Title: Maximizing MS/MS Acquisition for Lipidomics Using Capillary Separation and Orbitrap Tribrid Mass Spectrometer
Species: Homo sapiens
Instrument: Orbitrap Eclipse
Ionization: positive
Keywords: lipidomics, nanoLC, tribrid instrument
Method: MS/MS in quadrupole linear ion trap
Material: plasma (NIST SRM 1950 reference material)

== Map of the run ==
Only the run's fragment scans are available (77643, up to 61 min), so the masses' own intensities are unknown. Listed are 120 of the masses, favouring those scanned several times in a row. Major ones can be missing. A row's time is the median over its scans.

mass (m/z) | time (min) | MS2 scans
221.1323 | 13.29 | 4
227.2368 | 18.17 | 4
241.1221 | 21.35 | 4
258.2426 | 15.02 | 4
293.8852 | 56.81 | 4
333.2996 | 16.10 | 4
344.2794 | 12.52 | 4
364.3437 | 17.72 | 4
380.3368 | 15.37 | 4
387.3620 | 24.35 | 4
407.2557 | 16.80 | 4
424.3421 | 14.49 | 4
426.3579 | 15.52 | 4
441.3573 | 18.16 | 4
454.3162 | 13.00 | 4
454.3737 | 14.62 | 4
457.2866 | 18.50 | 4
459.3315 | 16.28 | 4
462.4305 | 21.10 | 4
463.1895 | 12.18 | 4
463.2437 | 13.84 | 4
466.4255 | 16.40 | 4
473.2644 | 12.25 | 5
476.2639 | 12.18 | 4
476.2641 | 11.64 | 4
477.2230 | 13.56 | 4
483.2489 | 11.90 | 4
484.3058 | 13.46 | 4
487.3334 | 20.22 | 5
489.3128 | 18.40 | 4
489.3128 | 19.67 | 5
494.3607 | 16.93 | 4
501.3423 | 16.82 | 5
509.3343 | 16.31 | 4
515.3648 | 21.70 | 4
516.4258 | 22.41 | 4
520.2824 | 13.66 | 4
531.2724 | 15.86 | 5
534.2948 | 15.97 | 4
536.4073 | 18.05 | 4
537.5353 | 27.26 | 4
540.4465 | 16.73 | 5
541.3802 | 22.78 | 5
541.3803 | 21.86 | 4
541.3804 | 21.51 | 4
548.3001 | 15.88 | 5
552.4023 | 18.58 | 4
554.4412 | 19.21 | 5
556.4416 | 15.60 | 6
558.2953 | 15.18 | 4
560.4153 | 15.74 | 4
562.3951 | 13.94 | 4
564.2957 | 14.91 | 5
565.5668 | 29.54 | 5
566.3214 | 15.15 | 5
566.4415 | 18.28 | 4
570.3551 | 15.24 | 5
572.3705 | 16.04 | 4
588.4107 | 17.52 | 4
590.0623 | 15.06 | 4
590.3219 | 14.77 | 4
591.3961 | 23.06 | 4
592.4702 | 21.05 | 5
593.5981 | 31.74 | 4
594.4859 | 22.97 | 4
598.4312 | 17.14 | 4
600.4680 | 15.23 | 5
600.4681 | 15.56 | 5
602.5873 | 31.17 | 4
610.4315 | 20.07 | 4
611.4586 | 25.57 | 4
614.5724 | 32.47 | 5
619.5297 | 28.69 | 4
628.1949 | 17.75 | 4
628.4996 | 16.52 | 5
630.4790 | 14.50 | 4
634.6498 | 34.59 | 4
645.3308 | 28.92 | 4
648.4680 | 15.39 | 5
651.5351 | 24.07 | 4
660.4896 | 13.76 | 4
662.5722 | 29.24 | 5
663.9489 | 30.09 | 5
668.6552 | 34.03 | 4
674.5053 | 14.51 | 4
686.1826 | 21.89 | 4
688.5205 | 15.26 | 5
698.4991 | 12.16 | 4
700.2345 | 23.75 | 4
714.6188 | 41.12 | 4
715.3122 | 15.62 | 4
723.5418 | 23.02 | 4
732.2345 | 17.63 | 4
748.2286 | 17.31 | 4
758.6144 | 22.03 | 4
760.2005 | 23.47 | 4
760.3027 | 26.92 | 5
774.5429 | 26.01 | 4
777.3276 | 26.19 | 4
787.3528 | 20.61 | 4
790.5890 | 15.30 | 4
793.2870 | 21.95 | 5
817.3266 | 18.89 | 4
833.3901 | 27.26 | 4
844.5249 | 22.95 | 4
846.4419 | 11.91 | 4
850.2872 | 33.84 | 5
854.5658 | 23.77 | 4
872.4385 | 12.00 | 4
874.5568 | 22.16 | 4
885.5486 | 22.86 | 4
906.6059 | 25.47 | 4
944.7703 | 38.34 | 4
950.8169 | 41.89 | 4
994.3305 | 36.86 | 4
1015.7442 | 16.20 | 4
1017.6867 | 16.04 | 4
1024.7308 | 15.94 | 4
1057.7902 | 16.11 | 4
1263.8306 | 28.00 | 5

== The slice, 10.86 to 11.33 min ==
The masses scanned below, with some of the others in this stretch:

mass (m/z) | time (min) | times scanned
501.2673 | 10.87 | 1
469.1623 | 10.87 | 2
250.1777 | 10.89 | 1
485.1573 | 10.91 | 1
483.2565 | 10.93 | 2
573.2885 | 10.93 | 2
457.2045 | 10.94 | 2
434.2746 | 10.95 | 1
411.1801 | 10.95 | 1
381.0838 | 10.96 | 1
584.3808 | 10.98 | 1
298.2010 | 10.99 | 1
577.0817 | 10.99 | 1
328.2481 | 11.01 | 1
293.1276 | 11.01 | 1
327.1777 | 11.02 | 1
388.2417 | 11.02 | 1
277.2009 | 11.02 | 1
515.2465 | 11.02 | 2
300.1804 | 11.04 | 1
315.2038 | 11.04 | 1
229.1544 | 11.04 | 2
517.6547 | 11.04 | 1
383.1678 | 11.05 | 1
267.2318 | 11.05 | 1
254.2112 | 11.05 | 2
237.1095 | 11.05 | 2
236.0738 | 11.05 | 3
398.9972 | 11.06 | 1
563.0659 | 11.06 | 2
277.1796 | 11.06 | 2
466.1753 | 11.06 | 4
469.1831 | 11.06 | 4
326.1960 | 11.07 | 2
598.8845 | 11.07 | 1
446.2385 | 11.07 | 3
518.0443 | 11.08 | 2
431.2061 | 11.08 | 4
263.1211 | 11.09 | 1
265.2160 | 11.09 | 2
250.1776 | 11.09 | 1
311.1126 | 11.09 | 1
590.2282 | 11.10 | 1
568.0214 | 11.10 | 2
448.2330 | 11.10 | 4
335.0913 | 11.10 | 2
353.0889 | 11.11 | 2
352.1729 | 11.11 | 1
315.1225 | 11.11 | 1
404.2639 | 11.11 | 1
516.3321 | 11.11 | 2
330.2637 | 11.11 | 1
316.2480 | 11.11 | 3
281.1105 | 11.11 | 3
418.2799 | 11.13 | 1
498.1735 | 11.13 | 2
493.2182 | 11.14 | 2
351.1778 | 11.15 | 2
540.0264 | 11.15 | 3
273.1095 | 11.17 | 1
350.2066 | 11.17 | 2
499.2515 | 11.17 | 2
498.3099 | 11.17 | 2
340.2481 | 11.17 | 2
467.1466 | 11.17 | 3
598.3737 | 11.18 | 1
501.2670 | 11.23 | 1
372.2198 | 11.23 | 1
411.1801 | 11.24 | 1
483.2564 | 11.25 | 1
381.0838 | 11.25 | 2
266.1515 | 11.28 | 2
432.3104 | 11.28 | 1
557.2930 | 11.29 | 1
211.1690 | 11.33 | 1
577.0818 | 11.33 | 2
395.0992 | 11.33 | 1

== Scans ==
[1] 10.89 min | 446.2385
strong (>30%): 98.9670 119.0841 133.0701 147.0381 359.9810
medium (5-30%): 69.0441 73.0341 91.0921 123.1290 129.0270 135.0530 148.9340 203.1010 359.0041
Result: Best ion formula, uncertain: C21H36NO9+. A better scan would help confirm this.

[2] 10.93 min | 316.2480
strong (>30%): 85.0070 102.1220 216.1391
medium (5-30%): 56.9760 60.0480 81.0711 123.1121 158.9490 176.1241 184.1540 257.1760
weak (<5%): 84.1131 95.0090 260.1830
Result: Best ion formula, uncertain: C17H34NO4+. Some main peaks are unassigned, so the spectrum may be mixed.

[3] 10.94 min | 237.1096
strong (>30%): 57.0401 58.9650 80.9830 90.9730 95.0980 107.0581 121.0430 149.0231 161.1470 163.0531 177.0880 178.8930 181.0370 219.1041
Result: Losses from the precursor: C2H4O2 to 177.0880.

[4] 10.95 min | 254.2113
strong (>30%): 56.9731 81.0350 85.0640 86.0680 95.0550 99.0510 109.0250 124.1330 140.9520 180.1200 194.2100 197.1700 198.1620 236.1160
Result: Best ion formula, uncertain: C15H28NO2+. A better scan would help confirm this.

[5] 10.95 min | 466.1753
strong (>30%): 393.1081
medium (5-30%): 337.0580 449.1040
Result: Unknown.

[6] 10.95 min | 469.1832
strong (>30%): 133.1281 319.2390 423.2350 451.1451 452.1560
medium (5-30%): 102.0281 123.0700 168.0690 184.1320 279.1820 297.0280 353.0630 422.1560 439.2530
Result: Best ion formula, uncertain: C24H30NaO8+. A better scan would help confirm this.

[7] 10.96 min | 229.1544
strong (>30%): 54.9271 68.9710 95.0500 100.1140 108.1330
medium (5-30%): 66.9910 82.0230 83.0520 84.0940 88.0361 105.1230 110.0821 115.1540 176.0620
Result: Best ion formula, uncertain: C11H21N2O3+. A better scan would help confirm this. Some main peaks are unassigned, so the spectrum may be mixed.

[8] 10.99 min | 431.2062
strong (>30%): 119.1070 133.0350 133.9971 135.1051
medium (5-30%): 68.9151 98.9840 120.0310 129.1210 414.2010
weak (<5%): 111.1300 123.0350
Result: Ion formula C24H31O7+; adduct and structure open. A better scan would help confirm this.

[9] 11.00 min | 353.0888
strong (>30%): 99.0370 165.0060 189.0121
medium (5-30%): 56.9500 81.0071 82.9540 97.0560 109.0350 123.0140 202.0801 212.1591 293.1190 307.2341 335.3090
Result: Unassigned.

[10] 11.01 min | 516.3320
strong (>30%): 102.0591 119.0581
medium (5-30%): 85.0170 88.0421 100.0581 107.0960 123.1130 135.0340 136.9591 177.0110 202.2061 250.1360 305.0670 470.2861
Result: Best ion formula, uncertain: C30H46NO6+. Some main peaks are unassigned, so the spectrum may be mixed.

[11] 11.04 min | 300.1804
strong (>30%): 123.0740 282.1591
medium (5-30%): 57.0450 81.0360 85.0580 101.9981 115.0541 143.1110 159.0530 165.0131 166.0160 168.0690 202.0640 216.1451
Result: No annotation.

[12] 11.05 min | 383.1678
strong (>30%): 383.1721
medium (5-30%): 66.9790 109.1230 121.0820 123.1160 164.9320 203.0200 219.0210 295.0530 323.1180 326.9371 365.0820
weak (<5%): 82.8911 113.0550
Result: No annotation.

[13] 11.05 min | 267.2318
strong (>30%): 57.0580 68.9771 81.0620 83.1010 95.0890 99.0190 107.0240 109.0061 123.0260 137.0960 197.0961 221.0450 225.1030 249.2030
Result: Best ion formula, uncertain: C17H31O2+. Some main peaks are unassigned, so the spectrum may be mixed.

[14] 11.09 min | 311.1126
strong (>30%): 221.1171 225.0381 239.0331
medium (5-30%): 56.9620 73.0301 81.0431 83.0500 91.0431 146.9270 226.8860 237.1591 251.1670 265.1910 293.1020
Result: Best ion formula, uncertain: C15H19O7+.

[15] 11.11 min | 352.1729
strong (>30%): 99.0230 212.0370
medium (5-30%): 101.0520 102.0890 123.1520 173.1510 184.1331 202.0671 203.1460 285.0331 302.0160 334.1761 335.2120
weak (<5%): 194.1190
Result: [M+Na]+ of C16H27NO6; best candidate, uncertain: Gabapentin enacarbil, CC(OC(=O)NCC1(CC(=O)O)CCCCC1)OC(=O)C(C)C. (p = 0.62). Likely class: Carboxylic acids and derivatives.
Candidates for C16H27NO6 [M+Na]+, with the chance of each: Gabapentin enacarbil, CC(OC(=O)NCC1(CC(=O)O)CCCCC1)OC(=O)C(C)C 0.62; not listed 0.38
Peak formulas, by exact mass: m/z 184.1331 C10H18NO2+; m/z 202.0671 C6H13NNaO5+

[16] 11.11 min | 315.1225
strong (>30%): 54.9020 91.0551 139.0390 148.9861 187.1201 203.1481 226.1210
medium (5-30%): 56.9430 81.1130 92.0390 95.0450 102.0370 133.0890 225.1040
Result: Best ion formula, uncertain: C18H19O5+. Some main peaks are unassigned, so the spectrum may be mixed.

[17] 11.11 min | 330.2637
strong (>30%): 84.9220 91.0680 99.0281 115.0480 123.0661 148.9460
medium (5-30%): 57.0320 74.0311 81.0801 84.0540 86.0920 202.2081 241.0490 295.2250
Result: Best ion formula, uncertain: C18H36NO4+. Some main peaks are unassigned, so the spectrum may be mixed.

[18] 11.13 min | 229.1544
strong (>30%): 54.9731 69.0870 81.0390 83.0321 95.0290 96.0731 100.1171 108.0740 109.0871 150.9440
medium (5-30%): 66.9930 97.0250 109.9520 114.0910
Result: Best ion formula, uncertain: C11H21N2O3+. A better scan would help confirm this. Some main peaks are unassigned, so the spectrum may be mixed.

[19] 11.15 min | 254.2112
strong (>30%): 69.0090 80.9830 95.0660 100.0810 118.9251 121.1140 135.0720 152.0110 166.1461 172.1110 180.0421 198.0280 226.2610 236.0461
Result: Best ion formula, uncertain: C15H28NO2+.

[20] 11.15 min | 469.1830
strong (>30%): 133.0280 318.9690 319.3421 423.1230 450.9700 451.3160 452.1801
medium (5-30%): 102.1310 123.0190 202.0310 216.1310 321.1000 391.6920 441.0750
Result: Best ion formula, uncertain: C24H30NaO8+.

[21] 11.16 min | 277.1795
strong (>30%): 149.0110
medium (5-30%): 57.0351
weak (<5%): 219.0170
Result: Best ion formula, uncertain: C17H25O3+. This ion alone may not settle the call. Some main peaks are unassigned, so the spectrum may be mixed.

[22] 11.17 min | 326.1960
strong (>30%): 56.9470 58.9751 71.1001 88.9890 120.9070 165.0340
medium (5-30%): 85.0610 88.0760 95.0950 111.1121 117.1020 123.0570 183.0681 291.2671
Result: No confident match or formula.

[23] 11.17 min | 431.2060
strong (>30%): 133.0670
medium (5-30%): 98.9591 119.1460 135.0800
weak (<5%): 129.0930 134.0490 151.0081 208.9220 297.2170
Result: Ion formula C24H31O7+; adduct and structure open. A better scan would help confirm this. Some main peaks are unassigned, so the spectrum may be mixed.

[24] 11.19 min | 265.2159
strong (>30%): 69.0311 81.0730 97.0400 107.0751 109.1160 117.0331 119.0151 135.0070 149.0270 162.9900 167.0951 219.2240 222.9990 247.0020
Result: Unassigned.

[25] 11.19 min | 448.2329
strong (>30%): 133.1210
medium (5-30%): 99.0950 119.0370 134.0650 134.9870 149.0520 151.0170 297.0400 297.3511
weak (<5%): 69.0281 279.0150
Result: Likely formula C24H30O7 ([M+NH4]+, ion C24H34NO7+). A better scan would help confirm this. (p = 0.72).
Peak formulas, by exact mass: m/z 133.1210 C7H17O2+

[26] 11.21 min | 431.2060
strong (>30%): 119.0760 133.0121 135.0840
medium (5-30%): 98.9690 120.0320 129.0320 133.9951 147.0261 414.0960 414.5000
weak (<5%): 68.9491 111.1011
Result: Ion formula C24H31O7+; adduct and structure open. A better scan would help confirm this. Some main peaks are unassigned, so the spectrum may be mixed.

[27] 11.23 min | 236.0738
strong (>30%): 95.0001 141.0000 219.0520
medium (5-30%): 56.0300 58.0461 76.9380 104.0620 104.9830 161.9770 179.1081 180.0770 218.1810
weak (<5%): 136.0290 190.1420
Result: Best ion formula, uncertain: C12H14NO2S+.

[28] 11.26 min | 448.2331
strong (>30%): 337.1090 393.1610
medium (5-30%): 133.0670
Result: Ion formula C24H34NO7+; adduct and structure open. A better scan would help confirm this. Some main peaks are unassigned, so the spectrum may be mixed.

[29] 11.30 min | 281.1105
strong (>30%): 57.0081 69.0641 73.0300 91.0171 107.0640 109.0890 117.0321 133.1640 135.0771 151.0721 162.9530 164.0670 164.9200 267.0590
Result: No annotation.

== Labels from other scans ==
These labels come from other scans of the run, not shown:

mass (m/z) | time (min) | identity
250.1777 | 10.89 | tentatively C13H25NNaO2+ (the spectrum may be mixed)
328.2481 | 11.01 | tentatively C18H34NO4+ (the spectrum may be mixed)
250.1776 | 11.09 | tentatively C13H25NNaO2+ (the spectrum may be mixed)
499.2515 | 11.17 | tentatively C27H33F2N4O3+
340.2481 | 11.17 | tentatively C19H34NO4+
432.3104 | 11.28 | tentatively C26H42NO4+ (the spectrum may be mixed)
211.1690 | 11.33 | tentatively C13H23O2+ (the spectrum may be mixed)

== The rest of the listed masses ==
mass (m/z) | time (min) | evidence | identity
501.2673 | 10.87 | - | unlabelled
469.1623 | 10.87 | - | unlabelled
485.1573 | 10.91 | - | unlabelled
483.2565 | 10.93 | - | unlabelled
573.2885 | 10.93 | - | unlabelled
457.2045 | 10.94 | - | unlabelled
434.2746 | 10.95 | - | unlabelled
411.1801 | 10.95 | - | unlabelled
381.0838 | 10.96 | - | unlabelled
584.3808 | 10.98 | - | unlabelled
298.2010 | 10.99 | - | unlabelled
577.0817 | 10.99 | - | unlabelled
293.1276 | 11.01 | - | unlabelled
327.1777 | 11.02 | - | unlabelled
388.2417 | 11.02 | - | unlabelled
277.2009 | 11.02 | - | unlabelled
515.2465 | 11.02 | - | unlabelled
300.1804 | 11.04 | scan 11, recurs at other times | unlabelled (perhaps background, or a peak's tail)
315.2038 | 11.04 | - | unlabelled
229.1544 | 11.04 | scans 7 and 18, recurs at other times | tentatively C11H21N2O3+ (the spectrum may be mixed) (perhaps background, or a peak's tail)
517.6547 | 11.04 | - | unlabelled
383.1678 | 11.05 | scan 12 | unlabelled
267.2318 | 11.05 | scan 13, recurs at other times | tentatively C17H31O2+ (the spectrum may be mixed) (perhaps background, or a peak's tail)
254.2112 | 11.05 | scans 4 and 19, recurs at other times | tentatively C15H28NO2+ (perhaps background, or a peak's tail)
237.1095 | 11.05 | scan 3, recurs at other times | unlabelled (perhaps background, or a peak's tail)
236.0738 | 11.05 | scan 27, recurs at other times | tentatively C12H14NO2S+ (perhaps background, or a peak's tail)
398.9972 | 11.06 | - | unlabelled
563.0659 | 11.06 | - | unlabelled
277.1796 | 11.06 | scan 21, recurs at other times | tentatively C17H25O3+ (the spectrum may be mixed) (perhaps background, or a peak's tail)
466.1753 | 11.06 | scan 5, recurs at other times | unlabelled (perhaps background, or a peak's tail)
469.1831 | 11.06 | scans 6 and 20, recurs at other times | tentatively C24H30NaO8+ (perhaps background, or a peak's tail)
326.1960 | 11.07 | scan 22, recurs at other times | unlabelled (perhaps background, or a peak's tail)
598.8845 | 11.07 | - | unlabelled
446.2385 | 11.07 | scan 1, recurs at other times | tentatively C21H36NO9+ (perhaps background, or a peak's tail)
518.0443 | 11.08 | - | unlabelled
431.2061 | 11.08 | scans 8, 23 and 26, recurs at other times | probably C24H31O7+ (perhaps background, or a peak's tail)
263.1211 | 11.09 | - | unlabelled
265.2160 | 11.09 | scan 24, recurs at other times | unlabelled (perhaps background, or a peak's tail)
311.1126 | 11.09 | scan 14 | tentatively C15H19O7+
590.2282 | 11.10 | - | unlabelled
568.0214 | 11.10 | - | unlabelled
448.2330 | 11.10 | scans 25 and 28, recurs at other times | probably C24H30O7 [M+NH4]+ (perhaps background, or a peak's tail)
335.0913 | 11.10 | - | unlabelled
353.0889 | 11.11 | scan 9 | unlabelled
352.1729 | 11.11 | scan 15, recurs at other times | tentatively Gabapentin enacarbil, C16H27NO6 [M+Na]+ (perhaps background, or a peak's tail)
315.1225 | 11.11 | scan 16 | tentatively C18H19O5+ (the spectrum may be mixed)
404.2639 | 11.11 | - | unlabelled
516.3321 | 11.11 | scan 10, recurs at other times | tentatively C30H46NO6+ (the spectrum may be mixed) (perhaps background, or a peak's tail)
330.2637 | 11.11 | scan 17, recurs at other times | tentatively C18H36NO4+ (the spectrum may be mixed) (perhaps background, or a peak's tail)
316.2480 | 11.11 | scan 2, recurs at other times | tentatively C17H34NO4+ (the spectrum may be mixed) (perhaps background, or a peak's tail)
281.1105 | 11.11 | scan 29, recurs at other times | unlabelled (perhaps background, or a peak's tail)
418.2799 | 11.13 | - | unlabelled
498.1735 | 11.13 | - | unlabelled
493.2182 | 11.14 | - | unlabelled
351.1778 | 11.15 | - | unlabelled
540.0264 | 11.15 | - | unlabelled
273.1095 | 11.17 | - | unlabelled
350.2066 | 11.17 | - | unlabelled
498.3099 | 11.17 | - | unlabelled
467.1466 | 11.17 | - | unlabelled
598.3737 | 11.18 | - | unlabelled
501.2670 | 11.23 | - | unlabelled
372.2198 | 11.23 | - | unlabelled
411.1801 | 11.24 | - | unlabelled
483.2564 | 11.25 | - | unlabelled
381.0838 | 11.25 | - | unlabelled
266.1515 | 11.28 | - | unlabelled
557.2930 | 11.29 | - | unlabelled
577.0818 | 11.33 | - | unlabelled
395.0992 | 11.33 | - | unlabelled